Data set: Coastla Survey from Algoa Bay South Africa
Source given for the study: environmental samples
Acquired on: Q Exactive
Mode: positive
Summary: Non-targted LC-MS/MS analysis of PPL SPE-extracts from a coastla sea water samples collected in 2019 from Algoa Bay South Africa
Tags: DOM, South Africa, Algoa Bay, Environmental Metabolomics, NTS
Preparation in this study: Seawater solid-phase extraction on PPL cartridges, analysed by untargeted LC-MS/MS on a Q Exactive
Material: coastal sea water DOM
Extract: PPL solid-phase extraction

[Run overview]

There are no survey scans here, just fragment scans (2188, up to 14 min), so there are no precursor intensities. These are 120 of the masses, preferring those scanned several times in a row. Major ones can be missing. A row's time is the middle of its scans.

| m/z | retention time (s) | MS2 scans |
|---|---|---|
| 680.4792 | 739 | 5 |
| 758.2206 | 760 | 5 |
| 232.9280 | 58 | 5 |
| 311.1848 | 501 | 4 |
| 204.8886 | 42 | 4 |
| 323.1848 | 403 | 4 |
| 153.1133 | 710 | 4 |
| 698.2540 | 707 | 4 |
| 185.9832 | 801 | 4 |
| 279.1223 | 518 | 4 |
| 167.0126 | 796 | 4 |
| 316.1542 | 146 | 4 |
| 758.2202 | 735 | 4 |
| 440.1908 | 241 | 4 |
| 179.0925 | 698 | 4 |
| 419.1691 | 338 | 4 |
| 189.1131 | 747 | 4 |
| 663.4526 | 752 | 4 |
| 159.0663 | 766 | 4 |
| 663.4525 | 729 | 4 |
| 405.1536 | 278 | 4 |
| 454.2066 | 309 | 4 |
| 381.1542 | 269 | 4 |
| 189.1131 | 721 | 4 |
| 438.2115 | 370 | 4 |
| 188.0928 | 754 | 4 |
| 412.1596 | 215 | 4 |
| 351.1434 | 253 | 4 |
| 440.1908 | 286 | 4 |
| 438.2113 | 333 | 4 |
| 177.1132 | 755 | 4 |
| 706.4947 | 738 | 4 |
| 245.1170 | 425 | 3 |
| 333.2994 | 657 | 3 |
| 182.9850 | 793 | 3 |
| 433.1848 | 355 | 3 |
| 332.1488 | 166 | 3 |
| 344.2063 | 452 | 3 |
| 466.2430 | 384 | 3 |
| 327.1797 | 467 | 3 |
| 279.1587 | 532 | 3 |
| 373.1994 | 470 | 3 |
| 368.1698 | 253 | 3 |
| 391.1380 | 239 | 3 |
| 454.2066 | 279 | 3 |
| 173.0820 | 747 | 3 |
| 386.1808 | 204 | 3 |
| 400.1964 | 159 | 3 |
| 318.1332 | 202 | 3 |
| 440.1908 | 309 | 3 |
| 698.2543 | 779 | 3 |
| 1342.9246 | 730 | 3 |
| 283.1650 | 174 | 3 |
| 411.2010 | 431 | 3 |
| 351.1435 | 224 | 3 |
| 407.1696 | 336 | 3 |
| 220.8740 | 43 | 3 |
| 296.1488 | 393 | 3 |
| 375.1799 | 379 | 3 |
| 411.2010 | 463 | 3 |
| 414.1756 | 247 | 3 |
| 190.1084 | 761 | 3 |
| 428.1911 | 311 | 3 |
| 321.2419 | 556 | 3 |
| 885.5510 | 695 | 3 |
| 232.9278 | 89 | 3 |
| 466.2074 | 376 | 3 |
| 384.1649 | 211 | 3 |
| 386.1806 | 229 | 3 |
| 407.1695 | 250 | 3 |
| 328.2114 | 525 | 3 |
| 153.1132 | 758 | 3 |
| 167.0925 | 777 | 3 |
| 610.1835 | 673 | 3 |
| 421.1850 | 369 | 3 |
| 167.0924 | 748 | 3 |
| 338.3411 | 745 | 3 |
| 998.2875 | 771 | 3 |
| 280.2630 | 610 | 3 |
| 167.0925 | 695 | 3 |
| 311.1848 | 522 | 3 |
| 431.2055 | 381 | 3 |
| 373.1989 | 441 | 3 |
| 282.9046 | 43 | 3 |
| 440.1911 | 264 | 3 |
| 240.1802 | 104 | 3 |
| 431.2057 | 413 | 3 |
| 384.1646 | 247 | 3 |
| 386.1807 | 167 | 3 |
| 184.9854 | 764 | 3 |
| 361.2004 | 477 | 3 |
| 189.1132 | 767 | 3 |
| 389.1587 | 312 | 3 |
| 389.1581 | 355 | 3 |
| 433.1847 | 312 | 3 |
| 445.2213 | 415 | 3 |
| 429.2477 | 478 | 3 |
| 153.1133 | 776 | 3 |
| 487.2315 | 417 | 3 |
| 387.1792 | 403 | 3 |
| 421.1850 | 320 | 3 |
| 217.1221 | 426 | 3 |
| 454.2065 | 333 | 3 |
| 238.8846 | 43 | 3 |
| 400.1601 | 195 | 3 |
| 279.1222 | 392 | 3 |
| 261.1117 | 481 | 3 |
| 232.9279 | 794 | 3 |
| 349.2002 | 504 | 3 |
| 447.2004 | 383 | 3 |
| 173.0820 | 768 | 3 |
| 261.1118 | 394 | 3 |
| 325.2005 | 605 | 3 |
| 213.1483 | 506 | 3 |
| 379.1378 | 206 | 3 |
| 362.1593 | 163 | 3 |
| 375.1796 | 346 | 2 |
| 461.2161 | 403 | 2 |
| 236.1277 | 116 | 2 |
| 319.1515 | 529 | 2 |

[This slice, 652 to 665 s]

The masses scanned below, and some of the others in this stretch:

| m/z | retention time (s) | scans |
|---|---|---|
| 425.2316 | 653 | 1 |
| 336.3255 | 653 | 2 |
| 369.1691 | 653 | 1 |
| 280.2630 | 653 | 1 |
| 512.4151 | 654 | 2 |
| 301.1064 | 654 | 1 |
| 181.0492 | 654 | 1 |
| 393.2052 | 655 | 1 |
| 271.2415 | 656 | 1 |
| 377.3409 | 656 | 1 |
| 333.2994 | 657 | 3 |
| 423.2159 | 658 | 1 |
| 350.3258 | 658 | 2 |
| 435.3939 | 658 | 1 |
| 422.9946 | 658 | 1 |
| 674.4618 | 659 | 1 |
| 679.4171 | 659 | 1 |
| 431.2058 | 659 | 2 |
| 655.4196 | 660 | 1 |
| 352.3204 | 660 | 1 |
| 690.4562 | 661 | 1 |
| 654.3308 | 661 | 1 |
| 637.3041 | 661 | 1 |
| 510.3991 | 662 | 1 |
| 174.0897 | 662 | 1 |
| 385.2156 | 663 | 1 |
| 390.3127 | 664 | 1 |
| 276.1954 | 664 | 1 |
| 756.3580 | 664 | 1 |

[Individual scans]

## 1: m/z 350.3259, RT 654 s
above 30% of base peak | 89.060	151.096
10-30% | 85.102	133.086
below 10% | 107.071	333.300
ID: [M+NH4]+ of C19H40O4; a weak lead is 2-[2-(2-tridecoxyethoxy)ethoxy]ethanol, CCCCCCCCCCCCCOCCOCCOCCO or something close to it. Class: Organooxygen compounds.
Fragment ions: m/z 85.102 C6H13+; m/z 107.071 C4H11O3+; m/z 151.096 C6H15O4+ (loss of C13H29N); m/z 333.300 C19H41O4+ (loss of NH3)

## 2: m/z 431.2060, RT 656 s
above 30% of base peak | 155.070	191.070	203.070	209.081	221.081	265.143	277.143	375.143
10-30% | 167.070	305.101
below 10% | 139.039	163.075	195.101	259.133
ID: [M+H]+ of C24H30O7, probably CCc1oc(=O)c(Cc2c(O)c(CC=C(C)C)c(O)c(C(=O)C(C)C)c2O)c(O)c1C. Class: Organooxygen compounds.
Fragment ions: m/z 139.039 C7H7O3+; m/z 155.070 C8H11O3+ (*c1c(O)c(C)c(CC)oc1=O); m/z 163.075 C10H11O2+; m/z 167.070 C9H11O3+ (*Cc1c(O)c(C)c(CC)oc1=O); m/z 191.070 C11H11O3+; m/z 203.070 C12H11O3+; m/z 209.081 C11H13O4+; m/z 221.081 C12H13O4+; m/z 259.133 C16H19O3+ (loss of C8H12O4); m/z 265.143 C15H21O4+ (*c1c(O)c(CC=C(C)C)c(O)c(C(=O)C(C)C)c1O); m/z 277.143 C16H21O4+ (*Cc1c(O)c(CC=C(C)C)c(O)c(C(=O)C(C)C)c1O); m/z 305.101 C16H17O6+ (loss of C8H14O); m/z 375.143 C20H23O7+ (loss of C4H8)
Chance of each structure for C24H30O7 [M+H]+: CCc1oc(=O)c(Cc2c(O)c(CC=C(C)C)c(O)c(C(=O)C(C)C)c2O)c(O)c1C 0.74; none of these 0.26

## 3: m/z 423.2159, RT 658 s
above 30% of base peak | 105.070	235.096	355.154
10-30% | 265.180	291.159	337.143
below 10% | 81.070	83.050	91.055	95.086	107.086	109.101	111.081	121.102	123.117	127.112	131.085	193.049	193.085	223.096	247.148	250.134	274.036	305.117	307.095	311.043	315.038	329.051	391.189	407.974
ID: Tentative composition C26H31O5+.
Fragment ions: m/z 81.070 C6H9+; m/z 91.055 C7H7+; m/z 95.086 C7H11+; m/z 105.070 C8H9+; m/z 107.086 C8H11+; m/z 109.101 C8H13+; m/z 111.081 C7H11O+; m/z 123.117 C9H15+; m/z 127.112 C8H15O+; m/z 193.085 C11H13O3+; m/z 223.096 C12H15O4+; m/z 235.096 C13H15O4+ (loss of C13H16O); m/z 247.148 C19H19+ (loss of C7H12O5); m/z 265.180 C16H25O3+ (loss of C10H6O2); m/z 291.159 C17H23O4+ (loss of C9H8O); m/z 337.143 C21H21O4+ (loss of C5H10O); m/z 355.154 C21H23O5+ (loss of C5H8)

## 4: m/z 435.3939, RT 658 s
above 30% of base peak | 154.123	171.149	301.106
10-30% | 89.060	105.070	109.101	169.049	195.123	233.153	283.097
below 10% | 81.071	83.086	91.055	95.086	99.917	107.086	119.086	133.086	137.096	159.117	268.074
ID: The ion is C27H51N2O2+.
Fragment ions: m/z 83.086 C6H11+; m/z 91.055 C7H7+; m/z 95.086 C7H11+; m/z 105.070 C8H9+; m/z 107.086 C8H11+; m/z 109.101 C8H13+; m/z 154.123 C9H16NO+; m/z 171.149 C9H19N2O+; m/z 233.153 C15H21O2+

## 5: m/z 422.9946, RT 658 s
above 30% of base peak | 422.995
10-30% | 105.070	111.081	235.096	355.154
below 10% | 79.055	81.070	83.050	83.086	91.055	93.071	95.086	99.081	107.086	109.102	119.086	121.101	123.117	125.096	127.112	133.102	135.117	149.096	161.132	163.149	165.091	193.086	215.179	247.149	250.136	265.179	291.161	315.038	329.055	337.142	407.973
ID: Small ions: 161.132 C12H17+, 149.096 C10H13O+, 135.117 C10H15+, 127.112 C8H15O+, 125.096 C8H13O+, 123.117 C9H15+, 121.101 C9H13+, 119.086 C9H11+, 111.081 C7H11O+, 109.102 C8H13+, 107.086 C8H11+, 105.070 C8H9+, 99.081 C6H11O+, 95.086 C7H11+, 91.055 C7H7+, 83.086 C6H11+, 83.050 C5H7O+, 81.070 C6H9+. Formula: undetermined. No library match.

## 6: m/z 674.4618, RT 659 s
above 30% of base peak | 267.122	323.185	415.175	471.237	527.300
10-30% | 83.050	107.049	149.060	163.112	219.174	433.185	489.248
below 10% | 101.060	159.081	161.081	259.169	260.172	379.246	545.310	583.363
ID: [M+NH4]+ of C39H60O8, probably CC(C)(C)c1cc(CCC(=O)OCC(CO)(CO)COC(=O)CCc2cc(C(C)(C)C)c(O)c(C(C)(C)C)c2)cc(C(C)(C)C)c1O. Class: Benzene and substituted derivatives.
Fragment ions: m/z 83.050 C5H7O+; m/z 101.060 C5H9O2+; m/z 107.049 C7H7O+ hydroxybenzyl; m/z 149.060 C9H9O2+; m/z 161.081 C7H13O4+; m/z 163.112 C11H15O+; m/z 219.174 C15H23O+ (*Cc1cc(C(C)(C)C)c(O)c(C(C)(C)C)c1); m/z 259.169 C17H23O2+; m/z 267.122 C14H19O5+; m/z 323.185 C18H27O5+; m/z 433.185 C23H29O8+; m/z 489.248 C27H37O8+ (loss of C12H27N)
Chance of each structure for C39H60O8 [M+NH4]+: CC(C)(C)c1cc(CCC(=O)OCC(CO)(CO)COC(=O)CCc2cc(C(C)(C)C)c(O)c(C(C)(C)C)c2)cc(C(C)(C)C)c1O 0.77; none of these 0.23

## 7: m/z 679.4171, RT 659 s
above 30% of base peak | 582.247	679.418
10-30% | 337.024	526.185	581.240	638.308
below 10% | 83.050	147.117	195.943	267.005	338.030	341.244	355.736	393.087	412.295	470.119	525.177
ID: Elutes with scan 6, and the two masses fit one molecule, C39H60O8, as [M+NH4]+ there and [M+Na]+ here. The ion is then C39H60NaO8+.

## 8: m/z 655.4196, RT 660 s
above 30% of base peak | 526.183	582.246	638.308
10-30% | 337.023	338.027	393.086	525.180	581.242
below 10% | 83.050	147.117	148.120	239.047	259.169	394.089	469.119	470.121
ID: Small ions: 147.117 C11H15+, 83.050 C5H7O+. Formula: undetermined. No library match.

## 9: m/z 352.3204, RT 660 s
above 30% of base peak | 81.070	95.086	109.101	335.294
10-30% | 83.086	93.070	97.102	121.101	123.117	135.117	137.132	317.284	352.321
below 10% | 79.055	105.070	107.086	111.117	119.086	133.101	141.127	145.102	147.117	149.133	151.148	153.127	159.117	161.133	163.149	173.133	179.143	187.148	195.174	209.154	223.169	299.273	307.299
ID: A weak lead: FA 22:3, C22H38O2, [M+NH4]+.
Fragment ions: m/z 79.055 C6H7+; m/z 81.070 C6H9+; m/z 83.086 C6H11+; m/z 93.070 C7H9+; m/z 95.086 C7H11+; m/z 97.102 C7H13+; m/z 107.086 C8H11+; m/z 109.101 C8H13+; m/z 111.117 C8H15+; m/z 119.086 C9H11+; m/z 121.101 C9H13+; m/z 123.117 C9H15+; m/z 135.117 C10H15+; m/z 137.132 C10H17+; m/z 141.127 C9H17O+; m/z 147.117 C11H15+; m/z 149.133 C11H17+; m/z 153.127 C10H17O+ (loss of C12H25NO); m/z 159.117 C12H15+; m/z 161.133 C12H17+; m/z 163.149 C12H19+ (loss of C10H23NO2); m/z 173.133 C13H17+; m/z 187.148 C14H19+; m/z 195.174 C13H23O+ (loss of C9H19NO); m/z 223.169 C14H23O2+ (loss of C8H19N); m/z 307.299 C21H39O+ (loss of CH3NO); m/z 317.284 C22H37O+ (loss of H2O + NH3); m/z 335.294 C22H39O2+ (loss of NH3); m/z 352.321 C22H42NO2+ precursor

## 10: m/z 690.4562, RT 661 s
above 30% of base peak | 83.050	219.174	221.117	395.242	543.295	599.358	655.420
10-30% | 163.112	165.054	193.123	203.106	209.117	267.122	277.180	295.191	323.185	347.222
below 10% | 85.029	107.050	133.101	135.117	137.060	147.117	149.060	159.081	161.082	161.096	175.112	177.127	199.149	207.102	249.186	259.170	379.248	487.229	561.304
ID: C39H64NO9+; most likely C39H60O9 as [M+NH4]+. No structure assigned.
Fragment ions: m/z 83.050 C5H7O+; m/z 85.029 C4H5O2+; m/z 107.050 C7H7O+; m/z 137.060 C8H9O2+; m/z 147.117 C11H15+; m/z 159.081 C11H11O+; m/z 163.112 C11H15O+; m/z 165.054 C9H9O3+; m/z 175.112 C12H15O+; m/z 193.123 C12H17O2+; m/z 199.149 C15H19+; m/z 203.106 C13H15O2+; m/z 207.102 C12H15O3+; m/z 209.117 C12H17O3+; m/z 219.174 C15H23O+; m/z 221.117 C13H17O3+; m/z 259.170 C17H23O2+; m/z 267.122 C14H19O5+; m/z 277.180 C17H25O3+; m/z 295.191 C17H27O4+; m/z 323.185 C18H27O5+; m/z 347.222 C21H31O4+; m/z 379.248 C22H35O5+; m/z 395.242 C22H35O6+; m/z 655.420 C39H59O8+ (loss of H2O + NH3)

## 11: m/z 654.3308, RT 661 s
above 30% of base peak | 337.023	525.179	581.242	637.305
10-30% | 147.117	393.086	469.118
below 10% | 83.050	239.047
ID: Tentatively CC(C)(C)c1ccc(OP2(=O)OCC3(CO2)COP(=O)(Oc2ccc(C(C)(C)C)cc2C(C)(C)C)OC3)c(C(C)(C)C)c1 (C33H50O8P2, [M+NH4]+). Class: Organic phosphoric acids and derivatives.
Fragment ions: m/z 83.050 C5H7O+; m/z 147.117 C11H15+; m/z 239.047 C11H12O4P+; m/z 337.023 C11H15O8P2+; m/z 393.086 C15H23O8P2+; m/z 469.118 C21H27O8P2+ (loss of C12H27N); m/z 581.242 C29H43O8P2+ (loss of C4H11N); m/z 637.305 C33H51O8P2+ (loss of NH3)
Chance of each structure for C33H50O8P2 [M+NH4]+: CC(C)(C)c1ccc(OP2(=O)OCC3(CO2)COP(=O)(Oc2ccc(C(C)(C)C)cc2C(C)(C)C)OC3)c(C(C)(C)C)c1 0.66; none of these 0.34

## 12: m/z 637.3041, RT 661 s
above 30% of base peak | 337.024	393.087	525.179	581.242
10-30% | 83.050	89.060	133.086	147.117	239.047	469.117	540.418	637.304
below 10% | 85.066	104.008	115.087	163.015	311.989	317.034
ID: Elutes with scan 11, and together they fit one molecule, C33H50O8P2, as [M+NH4]+ there and [M+H]+ here. Tentatively CC(C)(C)c1ccc(OP2(=O)OCC3(CO2)COP(=O)(Oc2ccc(C(C)(C)C)cc2C(C)(C)C)OC3)c(C(C)(C)C)c1 (C33H50O8P2, [M+H]+).
Fragment ions: m/z 83.050 C5H7O+; m/z 147.117 C11H15+; m/z 163.015 C5H8O4P+; m/z 239.047 C11H12O4P+; m/z 317.034 C12H15O6P2+; m/z 337.024 C11H15O8P2+; m/z 393.087 C15H23O8P2+; m/z 469.117 C21H27O8P2+ (loss of C12H24); m/z 581.242 C29H43O8P2+ (loss of C4H8); m/z 637.304 C33H51O8P2+ precursor
Chance of each structure for C33H50O8P2 [M+H]+: CC(C)(C)c1ccc(OP2(=O)OCC3(CO2)COP(=O)(Oc2ccc(C(C)(C)C)cc2C(C)(C)C)OC3)c(C(C)(C)C)c1 0.63; none of these 0.37

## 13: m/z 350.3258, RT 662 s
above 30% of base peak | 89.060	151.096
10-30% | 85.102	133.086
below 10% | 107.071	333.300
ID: [M+NH4]+ of C19H40O4; a weak lead is 2-[2-(2-tridecoxyethoxy)ethoxy]ethanol, CCCCCCCCCCCCCOCCOCCOCCO or something close to it. Class: Organooxygen compounds.
Fragment ions: m/z 85.102 C6H13+; m/z 107.071 C4H11O3+; m/z 151.096 C6H15O4+ (loss of C13H29N); m/z 333.300 C19H41O4+ (loss of NH3)

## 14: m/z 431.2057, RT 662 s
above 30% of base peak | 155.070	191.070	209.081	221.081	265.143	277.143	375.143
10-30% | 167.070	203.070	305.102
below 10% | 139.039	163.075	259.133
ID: [M+H]+ of C24H30O7, probably CCc1oc(=O)c(Cc2c(O)c(CC=C(C)C)c(O)c(C(=O)C(C)C)c2O)c(O)c1C. Class: Organooxygen compounds.
Fragment ions: m/z 155.070 C8H11O3+ (*c1c(O)c(C)c(CC)oc1=O); m/z 163.075 C10H11O2+; m/z 167.070 C9H11O3+ (*Cc1c(O)c(C)c(CC)oc1=O); m/z 191.070 C11H11O3+; m/z 203.070 C12H11O3+; m/z 209.081 C11H13O4+; m/z 221.081 C12H13O4+; m/z 259.133 C16H19O3+ (loss of C8H12O4); m/z 265.143 C15H21O4+ (*c1c(O)c(CC=C(C)C)c(O)c(C(=O)C(C)C)c1O); m/z 277.143 C16H21O4+ (*Cc1c(O)c(CC=C(C)C)c(O)c(C(=O)C(C)C)c1O); m/z 305.102 C16H17O6+ (loss of C8H14O); m/z 375.143 C20H23O7+ (loss of C4H8)
Chance of each structure for C24H30O7 [M+H]+: CCc1oc(=O)c(Cc2c(O)c(CC=C(C)C)c(O)c(C(=O)C(C)C)c2O)c(O)c1C 0.74; none of these 0.26

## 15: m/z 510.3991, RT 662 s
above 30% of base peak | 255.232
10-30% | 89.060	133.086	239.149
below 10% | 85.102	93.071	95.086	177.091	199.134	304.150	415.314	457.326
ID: [M+NH4]+ of C26H52O8; a weak lead is CCCCCCCCCCCCCC(=O)OCCOCCOCCOCCOCCOCCO or something close to it. Class: Fatty Acyls.
Fragment ions: m/z 85.102 C6H13+; m/z 89.060 C4H9O2+; m/z 95.086 C7H11+; m/z 177.091 C11H13O2+; m/z 239.149 C10H23O6+; m/z 255.232 C16H31O2+

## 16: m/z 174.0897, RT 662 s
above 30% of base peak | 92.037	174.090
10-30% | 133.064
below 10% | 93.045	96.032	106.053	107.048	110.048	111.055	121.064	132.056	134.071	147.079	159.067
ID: Mass differences fit HCN to 147.079. Small ions: 134.071 C7H8N3+, 132.056 C7H6N3+. Formula: undetermined. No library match.

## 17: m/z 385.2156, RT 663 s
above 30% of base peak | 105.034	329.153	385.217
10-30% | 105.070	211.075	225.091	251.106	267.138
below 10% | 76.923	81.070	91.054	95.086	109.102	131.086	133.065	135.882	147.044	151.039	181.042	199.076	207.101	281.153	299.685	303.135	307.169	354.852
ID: Mass differences fit C4H8 to 329.153, C6H6 to 307.169. Small ions: 133.065 C9H9O+, 131.086 C10H11+, 109.102 C8H13+, 105.070 C8H9+, 95.086 C7H11+, 91.054 C7H7+, 81.070 C6H9+. Formula: undetermined. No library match.

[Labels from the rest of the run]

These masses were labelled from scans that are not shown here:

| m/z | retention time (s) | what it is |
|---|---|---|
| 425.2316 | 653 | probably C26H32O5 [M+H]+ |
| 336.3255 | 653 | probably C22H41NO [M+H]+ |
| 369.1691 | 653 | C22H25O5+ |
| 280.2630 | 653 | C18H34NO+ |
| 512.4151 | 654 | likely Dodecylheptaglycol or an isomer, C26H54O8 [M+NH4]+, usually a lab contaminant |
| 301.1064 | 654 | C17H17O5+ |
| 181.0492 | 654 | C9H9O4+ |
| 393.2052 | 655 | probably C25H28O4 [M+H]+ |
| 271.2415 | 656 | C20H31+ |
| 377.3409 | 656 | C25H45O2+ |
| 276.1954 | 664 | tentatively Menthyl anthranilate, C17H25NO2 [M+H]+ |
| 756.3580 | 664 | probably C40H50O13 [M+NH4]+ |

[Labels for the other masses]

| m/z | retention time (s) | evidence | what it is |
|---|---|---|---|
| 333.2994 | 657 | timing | probably [M+H]+ of the molecule that gives 350.3258 (tentatively 2-[2-(2-tridecoxyethoxy)ethoxy]ethanol or an isomer), usually a lab contaminant |
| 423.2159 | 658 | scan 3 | tentatively C26H31O5+ |
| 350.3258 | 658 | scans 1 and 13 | tentatively 2-[2-(2-tridecoxyethoxy)ethoxy]ethanol or an isomer, C19H40O4 [M+NH4]+, usually a lab contaminant |
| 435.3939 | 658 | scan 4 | C27H51N2O2+ |
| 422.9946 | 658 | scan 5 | not assigned |
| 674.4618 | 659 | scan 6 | likely CC(C)(C)c1cc(CCC(=O)OCC(CO)(CO)COC(=O)CCc2cc(C(C)(C)C)c(O)c(C(C)(C)C)c2)cc(C(C)(C)C)c1O, C39H60O8 [M+NH4]+, usually a lab contaminant |
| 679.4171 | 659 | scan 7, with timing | probably [M+Na]+ of the molecule that gives 674.4618 (C39H60O8), usually a lab contaminant |
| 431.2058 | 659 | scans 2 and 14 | likely CCc1oc(=O)c(Cc2c(O)c(CC=C(C)C)c(O)c(C(=O)C(C)C)c2O)c(O)c1C, C24H30O7 [M+H]+ |
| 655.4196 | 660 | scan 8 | not assigned |
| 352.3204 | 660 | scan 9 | tentatively FA 22:3, C22H38O2 [M+NH4]+ |
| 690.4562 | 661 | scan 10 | probably C39H60O9 [M+NH4]+ |
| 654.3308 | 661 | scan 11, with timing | probably [M+NH4]+ of the molecule that gives 637.3041 (C33H50O8P2), usually a lab contaminant |
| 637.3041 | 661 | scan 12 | tentatively CC(C)(C)c1ccc(OP2(=O)OCC3(CO2)COP(=O)(Oc2ccc(C(C)(C)C)cc2C(C)(C)C)OC3)c(C(C)(C)C)c1, C33H50O8P2 [M+H]+, usually a lab contaminant |
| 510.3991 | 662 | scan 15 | tentatively CCCCCCCCCCCCCC(=O)OCCOCCOCCOCCOCCOCCO or an isomer, C26H52O8 [M+NH4]+, usually a lab contaminant |
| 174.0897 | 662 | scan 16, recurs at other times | not assigned (perhaps background, or a peak's tail) |
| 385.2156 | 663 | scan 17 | not assigned |
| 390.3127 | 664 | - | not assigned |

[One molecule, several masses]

- At 658 s, 2 masses probably come from one molecule, tentatively 2-[2-(2-tridecoxyethoxy)ethoxy]ethanol or an isomer (C19H40O4), usually a lab contaminant: 350.3258 [M+NH4]+ and 333.2994 [M+H]+.
- At 659 s, 2 masses probably come from one molecule, likely CC(C)(C)c1cc(CCC(=O)OCC(CO)(CO)COC(=O)CCc2cc(C(C)(C)C)c(O)c(C(C)(C)C)c2)cc(C(C)(C)C)c1O (C39H60O8), usually a lab contaminant: 674.4618 [M+NH4]+ and 679.4171 [M+Na]+.
- At 661 s, 2 masses probably come from one molecule, tentatively CC(C)(C)c1ccc(OP2(=O)OCC3(CO2)COP(=O)(Oc2ccc(C(C)(C)C)cc2C(C)(C)C)OC3)c(C(C)(C)C)c1 (C33H50O8P2), usually a lab contaminant: 637.3041 [M+H]+ and 654.3308 [M+NH4]+.